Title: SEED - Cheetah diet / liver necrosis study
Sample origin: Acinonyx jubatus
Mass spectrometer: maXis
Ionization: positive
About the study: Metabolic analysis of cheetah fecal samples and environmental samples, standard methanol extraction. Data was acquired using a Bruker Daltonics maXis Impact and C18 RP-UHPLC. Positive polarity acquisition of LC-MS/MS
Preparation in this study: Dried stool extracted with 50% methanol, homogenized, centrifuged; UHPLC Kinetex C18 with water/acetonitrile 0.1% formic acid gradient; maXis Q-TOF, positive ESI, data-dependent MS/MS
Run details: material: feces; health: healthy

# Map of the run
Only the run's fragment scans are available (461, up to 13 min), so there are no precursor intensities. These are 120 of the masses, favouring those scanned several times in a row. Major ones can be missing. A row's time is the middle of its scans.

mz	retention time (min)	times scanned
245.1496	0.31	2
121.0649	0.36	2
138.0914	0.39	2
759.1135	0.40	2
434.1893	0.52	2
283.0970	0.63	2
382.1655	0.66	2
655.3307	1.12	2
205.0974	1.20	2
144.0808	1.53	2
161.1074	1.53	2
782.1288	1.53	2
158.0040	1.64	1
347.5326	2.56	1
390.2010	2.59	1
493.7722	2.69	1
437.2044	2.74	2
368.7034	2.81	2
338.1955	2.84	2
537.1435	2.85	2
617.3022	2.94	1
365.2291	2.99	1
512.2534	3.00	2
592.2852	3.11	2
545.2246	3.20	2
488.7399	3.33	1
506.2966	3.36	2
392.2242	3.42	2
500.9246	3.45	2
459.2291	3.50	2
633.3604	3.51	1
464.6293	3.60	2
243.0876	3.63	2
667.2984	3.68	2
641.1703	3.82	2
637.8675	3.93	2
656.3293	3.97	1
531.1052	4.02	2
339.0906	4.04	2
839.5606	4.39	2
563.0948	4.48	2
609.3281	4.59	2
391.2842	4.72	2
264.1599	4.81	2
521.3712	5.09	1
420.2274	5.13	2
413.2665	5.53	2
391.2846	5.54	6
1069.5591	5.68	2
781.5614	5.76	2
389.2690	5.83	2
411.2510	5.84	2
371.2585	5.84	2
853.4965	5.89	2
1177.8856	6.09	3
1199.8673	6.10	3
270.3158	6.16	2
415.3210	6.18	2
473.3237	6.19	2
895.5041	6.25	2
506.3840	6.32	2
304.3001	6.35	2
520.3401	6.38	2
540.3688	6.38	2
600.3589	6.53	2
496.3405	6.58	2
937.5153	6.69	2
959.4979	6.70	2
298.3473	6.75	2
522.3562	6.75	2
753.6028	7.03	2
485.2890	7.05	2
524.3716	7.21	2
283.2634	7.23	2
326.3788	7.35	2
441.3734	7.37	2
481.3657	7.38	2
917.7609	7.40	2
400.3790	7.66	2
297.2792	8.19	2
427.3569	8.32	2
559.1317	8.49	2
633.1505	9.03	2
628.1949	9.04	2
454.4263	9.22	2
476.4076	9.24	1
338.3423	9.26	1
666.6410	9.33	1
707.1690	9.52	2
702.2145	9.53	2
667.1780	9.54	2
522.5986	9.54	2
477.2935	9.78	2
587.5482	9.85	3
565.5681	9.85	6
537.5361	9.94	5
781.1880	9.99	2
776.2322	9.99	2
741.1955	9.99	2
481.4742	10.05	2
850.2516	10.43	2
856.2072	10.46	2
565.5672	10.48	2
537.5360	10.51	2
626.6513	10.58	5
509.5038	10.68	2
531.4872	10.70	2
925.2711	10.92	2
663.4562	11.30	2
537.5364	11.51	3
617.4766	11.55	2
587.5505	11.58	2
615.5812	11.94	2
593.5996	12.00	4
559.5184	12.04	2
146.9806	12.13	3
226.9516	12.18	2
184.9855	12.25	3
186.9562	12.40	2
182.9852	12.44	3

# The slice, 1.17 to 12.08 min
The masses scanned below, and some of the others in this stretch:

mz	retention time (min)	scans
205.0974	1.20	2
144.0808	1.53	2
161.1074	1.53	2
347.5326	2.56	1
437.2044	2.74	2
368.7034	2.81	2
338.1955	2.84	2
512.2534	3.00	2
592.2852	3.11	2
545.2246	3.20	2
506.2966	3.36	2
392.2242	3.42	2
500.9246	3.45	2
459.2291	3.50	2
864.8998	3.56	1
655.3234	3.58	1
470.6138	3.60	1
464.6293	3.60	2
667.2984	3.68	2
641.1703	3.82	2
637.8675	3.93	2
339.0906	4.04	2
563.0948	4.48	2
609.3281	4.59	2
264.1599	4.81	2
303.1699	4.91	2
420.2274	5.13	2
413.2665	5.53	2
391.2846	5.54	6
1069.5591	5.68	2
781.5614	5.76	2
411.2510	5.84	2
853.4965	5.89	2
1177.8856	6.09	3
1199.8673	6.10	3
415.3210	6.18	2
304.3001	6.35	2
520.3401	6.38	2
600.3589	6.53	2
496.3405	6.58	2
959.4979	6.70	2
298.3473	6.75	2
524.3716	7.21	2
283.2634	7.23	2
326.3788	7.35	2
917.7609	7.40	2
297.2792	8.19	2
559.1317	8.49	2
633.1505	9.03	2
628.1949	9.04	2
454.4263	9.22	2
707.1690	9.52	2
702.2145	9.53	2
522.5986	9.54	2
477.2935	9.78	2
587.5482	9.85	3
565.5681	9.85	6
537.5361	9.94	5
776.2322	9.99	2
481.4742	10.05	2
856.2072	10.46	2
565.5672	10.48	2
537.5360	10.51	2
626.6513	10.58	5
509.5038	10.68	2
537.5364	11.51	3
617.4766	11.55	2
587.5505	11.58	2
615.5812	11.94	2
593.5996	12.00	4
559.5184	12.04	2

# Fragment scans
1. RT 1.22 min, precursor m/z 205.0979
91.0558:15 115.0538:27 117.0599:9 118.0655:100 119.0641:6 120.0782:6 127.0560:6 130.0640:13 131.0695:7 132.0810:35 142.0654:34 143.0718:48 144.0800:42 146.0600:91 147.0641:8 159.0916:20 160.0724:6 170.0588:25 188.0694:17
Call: Tentative composition C11H13N2O2+. A better scan would help confirm this. Confidence 0.79.
Annotated peaks: m/z 115.0538 C9H7+ | m/z 118.0655 C8H8N+ | m/z 132.0810 C9H10N+ | m/z 142.0654 C10H8N+ | m/z 144.0800 C10H10N+ | m/z 146.0600 C9H8NO+ | m/z 159.0916 C10H11N2+
Possible structures for C11H12N2O2 [M+H]+ (probability): Tryptophan, NC(Cc1c[nH]c2ccccc12)C(=O)O: 16% | other: 84%

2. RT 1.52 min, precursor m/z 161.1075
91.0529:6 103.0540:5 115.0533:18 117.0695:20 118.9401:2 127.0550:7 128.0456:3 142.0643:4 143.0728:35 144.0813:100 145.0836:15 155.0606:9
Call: [M+H]+ of C10H12N2, probably Tryptamine, NCCc1c[nH]c2ccccc12. Confidence 0.83. Class: Indoles and derivatives.
Annotated peaks: m/z 103.0540 C8H7+ | m/z 117.0695 C9H9+ | m/z 143.0728 C10H9N+• | m/z 144.0813 C10H10N+
Possible structures for C10H12N2 [M+H]+ (probability): Tryptamine, NCCc1c[nH]c2ccccc12: 83% | other: 17%

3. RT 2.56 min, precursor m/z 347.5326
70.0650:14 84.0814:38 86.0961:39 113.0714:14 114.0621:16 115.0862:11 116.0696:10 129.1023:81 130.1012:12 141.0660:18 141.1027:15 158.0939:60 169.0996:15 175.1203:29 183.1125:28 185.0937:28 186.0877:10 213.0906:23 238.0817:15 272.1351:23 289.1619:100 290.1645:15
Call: Small ions: 141.1027 C7H13N2O+, 141.0660 C6H9N2O2+, 129.1023 C6H13N2O+, 115.0862 C5H11N2O+, 113.0714 C5H9N2O+, 86.0961 C5H12N+, 84.0814 C5H10N+, 70.0650 C4H8N+.

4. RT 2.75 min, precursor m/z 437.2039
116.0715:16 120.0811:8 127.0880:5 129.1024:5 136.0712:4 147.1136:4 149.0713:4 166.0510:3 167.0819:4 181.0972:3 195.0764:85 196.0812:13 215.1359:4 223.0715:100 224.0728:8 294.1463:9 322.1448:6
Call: Tentative composition C20H29N4O7+. Confidence 0.58.
Annotated peaks: m/z 116.0715 C5H10NO2+ | m/z 120.0811 C8H10N+ | m/z 129.1024 C6H13N2O+ | m/z 136.0712 C3H10N3O3+ | m/z 147.1136 C6H15N2O2+ | m/z 149.0713 C8H9N2O+ | m/z 195.0764 C9H11N2O3+ | m/z 223.0715 C10H11N2O4+

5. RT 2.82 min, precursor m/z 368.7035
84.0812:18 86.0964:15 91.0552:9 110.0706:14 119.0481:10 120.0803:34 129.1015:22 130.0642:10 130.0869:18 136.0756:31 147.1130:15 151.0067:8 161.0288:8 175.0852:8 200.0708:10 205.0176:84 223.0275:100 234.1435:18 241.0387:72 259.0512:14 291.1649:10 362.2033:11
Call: Small ions: 147.1130 C6H15N2O2+, 136.0756 C8H10NO+, 130.0869 C6H12NO2+, 120.0803 C8H10N+, 86.0964 C5H12N+, 84.0812 C5H10N+.

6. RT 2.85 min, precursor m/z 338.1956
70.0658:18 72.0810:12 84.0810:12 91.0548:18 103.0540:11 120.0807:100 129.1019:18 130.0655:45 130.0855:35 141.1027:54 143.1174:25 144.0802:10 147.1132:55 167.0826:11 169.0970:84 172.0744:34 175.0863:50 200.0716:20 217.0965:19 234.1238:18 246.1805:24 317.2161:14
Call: Small ions: 147.1132 C6H15N2O2+, 141.1027 C7H13N2O+, 130.0655 C9H8N+, 120.0807 C8H10N+, 103.0540 C8H7+, 91.0548 C7H7+, 84.0810 C5H10N+, 72.0810 C4H10N+, 70.0658 C4H8N+.

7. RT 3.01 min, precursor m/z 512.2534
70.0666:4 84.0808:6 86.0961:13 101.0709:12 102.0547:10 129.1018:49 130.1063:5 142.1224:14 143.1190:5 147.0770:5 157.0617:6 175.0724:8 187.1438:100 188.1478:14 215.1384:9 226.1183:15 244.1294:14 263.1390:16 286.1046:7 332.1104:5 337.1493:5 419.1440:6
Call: Small ions: 147.0770 C5H11N2O3+, 102.0547 C4H8NO2+, 101.0709 C4H9N2O+, 86.0961 C5H12N+, 84.0808 C5H10N+.

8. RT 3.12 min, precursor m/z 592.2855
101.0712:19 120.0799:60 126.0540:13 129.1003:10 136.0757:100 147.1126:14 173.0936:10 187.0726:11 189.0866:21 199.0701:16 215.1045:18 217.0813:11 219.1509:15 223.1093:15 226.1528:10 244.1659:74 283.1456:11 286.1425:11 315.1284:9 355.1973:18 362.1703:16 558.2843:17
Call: Small ions: 147.1126 C6H15N2O2+, 136.0757 C8H10NO+, 101.0712 C4H9N2O+.

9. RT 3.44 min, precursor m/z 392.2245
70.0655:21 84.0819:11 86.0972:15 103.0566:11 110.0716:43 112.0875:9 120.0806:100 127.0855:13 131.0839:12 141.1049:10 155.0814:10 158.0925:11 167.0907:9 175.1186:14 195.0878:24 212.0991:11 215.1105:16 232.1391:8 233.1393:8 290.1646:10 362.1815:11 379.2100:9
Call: Small ions: 158.0925 C6H12N3O2+, 155.0814 C7H11N2O2+, 120.0806 C8H10N+, 110.0716 C5H8N3+, 86.0972 C5H12N+, 70.0655 C4H8N+.

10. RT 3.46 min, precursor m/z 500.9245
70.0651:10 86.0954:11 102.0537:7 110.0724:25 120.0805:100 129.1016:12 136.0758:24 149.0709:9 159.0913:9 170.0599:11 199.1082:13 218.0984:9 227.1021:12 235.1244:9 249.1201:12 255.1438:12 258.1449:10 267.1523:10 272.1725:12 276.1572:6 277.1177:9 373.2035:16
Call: Small ions: 159.0913 C10H11N2+, 136.0758 C8H10NO+, 120.0805 C8H10N+, 70.0651 C4H8N+.

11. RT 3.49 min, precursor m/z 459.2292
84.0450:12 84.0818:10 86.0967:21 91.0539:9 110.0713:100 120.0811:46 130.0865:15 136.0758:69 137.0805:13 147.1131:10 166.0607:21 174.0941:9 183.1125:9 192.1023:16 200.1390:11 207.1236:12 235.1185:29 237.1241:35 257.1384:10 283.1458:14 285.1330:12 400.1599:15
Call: Small ions: 166.0607 C7H8N3O2+, 147.1131 C6H15N2O2+, 136.0758 C8H10NO+, 130.0865 C6H12NO2+, 120.0811 C8H10N+, 110.0713 C5H8N3+, 91.0539 C7H7+, 86.0967 C5H12N+, 84.0450 C4H6NO+.

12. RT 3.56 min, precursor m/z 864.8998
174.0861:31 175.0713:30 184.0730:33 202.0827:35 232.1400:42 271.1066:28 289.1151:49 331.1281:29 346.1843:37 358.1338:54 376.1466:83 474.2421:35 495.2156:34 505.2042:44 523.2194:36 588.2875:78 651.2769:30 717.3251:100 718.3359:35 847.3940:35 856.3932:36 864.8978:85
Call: Unassigned.

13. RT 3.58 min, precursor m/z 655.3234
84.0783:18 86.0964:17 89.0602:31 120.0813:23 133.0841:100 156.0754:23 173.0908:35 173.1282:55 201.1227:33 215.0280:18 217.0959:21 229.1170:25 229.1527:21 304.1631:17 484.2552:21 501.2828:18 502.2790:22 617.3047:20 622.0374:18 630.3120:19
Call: Small ions: 120.0813 C8H10N+, 89.0602 C4H9O2+, 86.0964 C5H12N+.

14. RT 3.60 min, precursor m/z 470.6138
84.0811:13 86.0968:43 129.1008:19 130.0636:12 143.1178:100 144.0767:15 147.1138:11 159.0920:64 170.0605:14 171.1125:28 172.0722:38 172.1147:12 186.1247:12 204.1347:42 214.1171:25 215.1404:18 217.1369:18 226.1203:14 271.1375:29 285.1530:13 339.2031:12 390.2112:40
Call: Small ions: 159.0920 C10H11N2+, 144.0767 C5H10N3O2+, 143.1178 C7H15N2O+, 86.0968 C5H12N+, 84.0811 C5H10N+.

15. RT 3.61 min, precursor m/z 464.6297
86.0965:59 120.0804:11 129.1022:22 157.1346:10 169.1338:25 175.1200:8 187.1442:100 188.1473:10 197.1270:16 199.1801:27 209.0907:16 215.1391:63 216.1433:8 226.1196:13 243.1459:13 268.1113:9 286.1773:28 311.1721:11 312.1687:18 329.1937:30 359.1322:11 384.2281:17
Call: Small ions: 169.1338 C9H17N2O+, 129.1022 C6H13N2O+, 120.0804 C8H10N+, 86.0965 C5H12N+.

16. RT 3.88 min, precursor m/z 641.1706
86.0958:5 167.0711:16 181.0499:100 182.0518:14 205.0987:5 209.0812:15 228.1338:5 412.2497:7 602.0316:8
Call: Tentative composition C28H33O17+. Confidence 0.67.
Annotated peaks: m/z 167.0711 C9H11O3+ | m/z 181.0499 C9H9O4+ | m/z 209.0812 C11H13O4+

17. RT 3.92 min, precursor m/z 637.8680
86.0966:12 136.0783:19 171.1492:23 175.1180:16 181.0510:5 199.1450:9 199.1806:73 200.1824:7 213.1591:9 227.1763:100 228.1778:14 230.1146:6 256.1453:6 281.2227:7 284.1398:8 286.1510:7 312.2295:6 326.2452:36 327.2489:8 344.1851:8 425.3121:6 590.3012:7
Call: Small ions: 171.1492 C9H19N2O+, 86.0966 C5H12N+.

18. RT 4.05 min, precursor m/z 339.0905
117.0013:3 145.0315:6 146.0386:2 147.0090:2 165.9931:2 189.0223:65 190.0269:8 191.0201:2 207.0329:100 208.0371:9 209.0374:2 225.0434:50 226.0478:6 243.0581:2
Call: Reads as siloxane background ion. Confidence 0.95.

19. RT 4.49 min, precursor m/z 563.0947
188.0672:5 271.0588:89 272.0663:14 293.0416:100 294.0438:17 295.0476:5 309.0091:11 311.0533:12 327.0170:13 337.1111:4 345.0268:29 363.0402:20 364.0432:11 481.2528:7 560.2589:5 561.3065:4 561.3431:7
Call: Composition C30H20NaO10+; not identified further.

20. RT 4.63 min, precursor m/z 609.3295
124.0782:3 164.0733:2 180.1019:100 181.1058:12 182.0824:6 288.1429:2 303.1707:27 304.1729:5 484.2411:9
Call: Likely formula C33H44N4O7 ([M+H]+, ion C33H45N4O7+). Confidence 0.87. Class: Tetrapyrroles and derivatives.
Annotated peaks: m/z 180.1019 C10H14NO2+ | m/z 182.0824 C9H12NO3+ | m/z 303.1707 C17H23N2O3+

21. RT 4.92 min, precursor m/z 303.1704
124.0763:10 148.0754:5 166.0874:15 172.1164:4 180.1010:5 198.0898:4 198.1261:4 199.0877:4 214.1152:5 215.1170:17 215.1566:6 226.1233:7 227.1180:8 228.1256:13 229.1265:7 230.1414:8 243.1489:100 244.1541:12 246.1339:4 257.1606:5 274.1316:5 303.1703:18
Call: Tentatively CCC1=C(C)C(=O)NC1=Cc1[nH]c(C)c(CCC(=O)O)c1C or a related isomer (C17H22N2O3, [M+H]+). Confidence 0.51. Class: Tetrapyrroles and derivatives.
Annotated peaks: m/z 124.0763 C7H10NO+ | m/z 148.0754 C9H10NO+ | m/z 166.0874 C9H12NO2+ | m/z 199.0877 C12H11N2O+ | m/z 226.1233 C15H16NO+ | m/z 227.1180 C14H15N2O+ | m/z 228.1256 C14H16N2O+• | m/z 243.1489 C15H19N2O+ | m/z 303.1703 C17H23N2O3+ (precursor)
Possible structures for C17H22N2O3 [M+H]+ (probability): CCC1=C(C)C(=O)NC1=Cc1[nH]c(C)c(CCC(=O)O)c1C: 20% | CCC1=C(CC)C(=Cc2[nH]cc(CCC(=O)O)c2C)NC1=O: 4% | CCC1=C(C)C(=O)NC1=Cc1cc(C)c(CCCC(=O)O)[nH]1: 3% | other: 73%

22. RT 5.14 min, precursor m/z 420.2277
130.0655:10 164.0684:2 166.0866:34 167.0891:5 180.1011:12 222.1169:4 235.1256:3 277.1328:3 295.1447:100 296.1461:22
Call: Tentative composition C25H30N3O3+. Confidence 0.61.
Annotated peaks: m/z 130.0655 C9H8N+ | m/z 166.0866 C9H12NO2+ | m/z 295.1447 C18H19N2O2+

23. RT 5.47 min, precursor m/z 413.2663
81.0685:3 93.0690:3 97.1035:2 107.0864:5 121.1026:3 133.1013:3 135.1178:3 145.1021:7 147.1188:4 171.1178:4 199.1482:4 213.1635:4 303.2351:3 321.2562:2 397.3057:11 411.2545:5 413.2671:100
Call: Likely formula C24H38O4 ([M+Na]+, ion C24H38NaO4+). Confidence 0.71. Class: Steroids and steroid derivatives.
Annotated peaks: m/z 93.0690 C7H9+ | m/z 107.0864 C8H11+ | m/z 133.1013 C10H13+ | m/z 135.1178 C10H15+ | m/z 145.1021 C11H13+ | m/z 171.1178 C13H15+ | m/z 199.1482 C15H19+ | m/z 213.1635 C16H21+ | m/z 413.2671 C24H38NaO4+ (precursor)
Possible structures for C24H38O4 [M+Na]+ (probability): Apocholic acid, CC(CCC(=O)O)C1CCC2=C3CCC4CC(O)CCC4(C)C3CC(O)C21C: 32% | 3alpha,12beta-Dihydroxy-5beta-chol-6-en-24-oic Acid, CC(CCC(=O)O)C1CCC2C3C=CC4CC(O)CCC4(C)C3CC(O)C12C: 3% | other: 65%

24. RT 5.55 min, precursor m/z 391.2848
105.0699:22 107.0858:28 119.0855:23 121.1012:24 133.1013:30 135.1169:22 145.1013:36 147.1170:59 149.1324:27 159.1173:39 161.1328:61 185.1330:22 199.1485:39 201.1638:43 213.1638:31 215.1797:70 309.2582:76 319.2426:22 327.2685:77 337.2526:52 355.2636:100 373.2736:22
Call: Comes out with scan 23, and together they fit one molecule, C24H38O4, as [M+Na]+ there and [M+H]+ here. Neutral formula C24H38O4 ([M+H]+); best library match 12-Ketolithocholic acid, SMILES CC(CCC(=O)O)C1CCC2C3CCC4CC(O)CCC4(C)C3CC(=O)C12C.
Annotated peaks: m/z 105.0699 C8H9+ | m/z 107.0858 C8H11+ | m/z 119.0855 C9H11+ | m/z 121.1012 C9H13+ | m/z 133.1013 C10H13+ | m/z 135.1169 C10H15+ | m/z 145.1013 C11H13+ | m/z 147.1170 C11H15+ | m/z 149.1324 C11H17+ | m/z 159.1173 C12H15+ | m/z 161.1328 C12H17+ | m/z 185.1330 C14H17+ | m/z 199.1485 C15H19+ | m/z 201.1638 C15H21+ | m/z 213.1638 C16H21+ | m/z 215.1797 C16H23+ | m/z 309.2582 C23H33+ | m/z 319.2426 C24H31+ | m/z 327.2685 C23H35O+ | m/z 337.2526 C24H33O+ | m/z 355.2636 C24H35O2+ | m/z 373.2736 C24H37O3+

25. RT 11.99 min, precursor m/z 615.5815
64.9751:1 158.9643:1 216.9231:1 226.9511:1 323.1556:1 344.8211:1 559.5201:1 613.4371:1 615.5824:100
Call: Composition C38H76N2NaO2+; not identified further. This ion alone may not settle the call.

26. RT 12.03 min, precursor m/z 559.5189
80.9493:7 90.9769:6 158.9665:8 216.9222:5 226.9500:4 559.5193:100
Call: Reads as inorganic or metal-containing ion. Confidence 0.65.

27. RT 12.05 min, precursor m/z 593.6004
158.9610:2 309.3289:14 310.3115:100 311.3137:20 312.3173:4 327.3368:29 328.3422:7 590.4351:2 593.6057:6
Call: Tentative composition C38H77N2O2+. This spectrum alone may not be enough to confirm it. Confidence 0.67.
Annotated peaks: m/z 310.3115 C20H40NO+ | m/z 327.3368 C20H43N2O+ | m/z 593.6057 C38H77N2O2+ (precursor)
Possible structures for C38H76N2O2 [M+H]+ (probability): CCCCCCCCCCCCCCCCCC(=O)NCCNC(=O)CCCCCCCCCCCCCCCCC: 45% | N-(2-aminoethyl)-N-octadecanoyloctadecanamide, CCCCCCCCCCCCCCCCCC(=O)N(CCN)C(=O)CCCCCCCCCCCCCCCCC: 3% | other: 52%

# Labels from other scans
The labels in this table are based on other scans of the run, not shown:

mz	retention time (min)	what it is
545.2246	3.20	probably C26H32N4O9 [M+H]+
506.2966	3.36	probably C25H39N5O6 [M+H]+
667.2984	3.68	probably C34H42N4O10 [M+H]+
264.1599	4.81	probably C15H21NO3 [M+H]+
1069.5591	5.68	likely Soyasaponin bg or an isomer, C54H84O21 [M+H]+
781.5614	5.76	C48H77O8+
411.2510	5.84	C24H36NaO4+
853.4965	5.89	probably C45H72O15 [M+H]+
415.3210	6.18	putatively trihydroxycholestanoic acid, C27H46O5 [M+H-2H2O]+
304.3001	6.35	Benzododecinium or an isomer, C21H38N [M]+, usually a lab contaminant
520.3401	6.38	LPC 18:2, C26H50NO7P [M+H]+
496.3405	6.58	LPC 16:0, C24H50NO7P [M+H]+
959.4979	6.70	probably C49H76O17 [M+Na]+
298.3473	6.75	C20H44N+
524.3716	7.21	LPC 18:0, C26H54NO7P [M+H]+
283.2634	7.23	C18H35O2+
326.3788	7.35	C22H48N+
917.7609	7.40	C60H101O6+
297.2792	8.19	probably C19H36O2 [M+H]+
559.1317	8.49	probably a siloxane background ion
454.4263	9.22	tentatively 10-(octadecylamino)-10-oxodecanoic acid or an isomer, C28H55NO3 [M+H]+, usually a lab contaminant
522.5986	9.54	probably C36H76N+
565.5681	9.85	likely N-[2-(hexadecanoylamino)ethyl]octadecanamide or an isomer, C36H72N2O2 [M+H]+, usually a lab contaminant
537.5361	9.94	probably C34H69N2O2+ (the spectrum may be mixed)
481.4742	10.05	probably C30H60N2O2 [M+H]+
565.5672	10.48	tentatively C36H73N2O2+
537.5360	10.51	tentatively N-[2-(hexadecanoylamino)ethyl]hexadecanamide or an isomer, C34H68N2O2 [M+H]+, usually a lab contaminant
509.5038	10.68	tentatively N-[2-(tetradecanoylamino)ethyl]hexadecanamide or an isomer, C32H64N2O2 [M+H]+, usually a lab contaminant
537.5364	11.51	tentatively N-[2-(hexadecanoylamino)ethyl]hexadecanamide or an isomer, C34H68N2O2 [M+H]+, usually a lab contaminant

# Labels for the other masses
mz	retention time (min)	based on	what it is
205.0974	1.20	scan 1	tentatively C11H13N2O2+
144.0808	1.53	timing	probably [M+H-NH3]+ of the molecule that gives 161.1074 (likely Tryptamine)
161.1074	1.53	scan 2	likely Tryptamine, C10H12N2 [M+H]+
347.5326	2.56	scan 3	unknown
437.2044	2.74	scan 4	tentatively C20H29N4O7+
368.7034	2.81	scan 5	unknown
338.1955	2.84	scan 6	unknown
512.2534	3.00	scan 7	unknown
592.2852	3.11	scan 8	unknown
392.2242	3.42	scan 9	unknown
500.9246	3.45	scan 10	unknown
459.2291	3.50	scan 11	unknown
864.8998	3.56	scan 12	unknown
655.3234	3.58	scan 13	unknown
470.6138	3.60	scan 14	unknown
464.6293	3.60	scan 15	unknown
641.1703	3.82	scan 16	tentatively C28H33O17+
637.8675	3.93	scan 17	unknown
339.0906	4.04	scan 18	probably a siloxane background ion
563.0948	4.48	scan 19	probably C30H20NaO10+
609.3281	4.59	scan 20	probably C33H44N4O7 [M+H]+
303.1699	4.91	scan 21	tentatively CCC1=C(C)C(=O)NC1=Cc1[nH]c(C)c(CCC(=O)O)c1C or an isomer, C17H22N2O3 [M+H]+
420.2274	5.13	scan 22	tentatively C25H30N3O3+
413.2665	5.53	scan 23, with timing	probably [M+Na]+ of the molecule that gives 391.2846 (putatively 12-Ketolithocholic acid)
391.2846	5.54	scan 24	putatively 12-Ketolithocholic acid, C24H38O4 [M+H]+
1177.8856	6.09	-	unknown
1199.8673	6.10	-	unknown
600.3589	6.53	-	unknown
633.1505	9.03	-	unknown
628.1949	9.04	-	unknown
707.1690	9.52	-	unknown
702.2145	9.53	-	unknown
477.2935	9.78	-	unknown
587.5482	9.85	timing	probably [M+Na]+ of the molecule that gives 565.5681 (likely N-[2-(hexadecanoylamino)ethyl]octadecanamide or an isomer), usually a lab contaminant
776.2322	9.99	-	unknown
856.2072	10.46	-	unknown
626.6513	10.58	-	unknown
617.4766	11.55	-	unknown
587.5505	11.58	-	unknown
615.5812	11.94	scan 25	probably C38H76N2NaO2+
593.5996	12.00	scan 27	tentatively C38H77N2O2+
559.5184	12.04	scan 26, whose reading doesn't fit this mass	unknown

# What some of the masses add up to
- At 1.53 min, 2 masses probably come from one molecule, likely Tryptamine (C10H12N2): 161.1074 [M+H]+ and 144.0808 [M+H-NH3]+.
- At 5.54 min, 2 masses probably come from one molecule, putatively 12-Ketolithocholic acid (C24H38O4): 391.2846 [M+H]+ and 413.2665 [M+Na]+.
- At 9.85 min, 2 masses probably come from one molecule, likely N-[2-(hexadecanoylamino)ethyl]octadecanamide or an isomer (C36H72N2O2), usually a lab contaminant: 565.5681 [M+H]+ and 587.5482 [M+Na]+.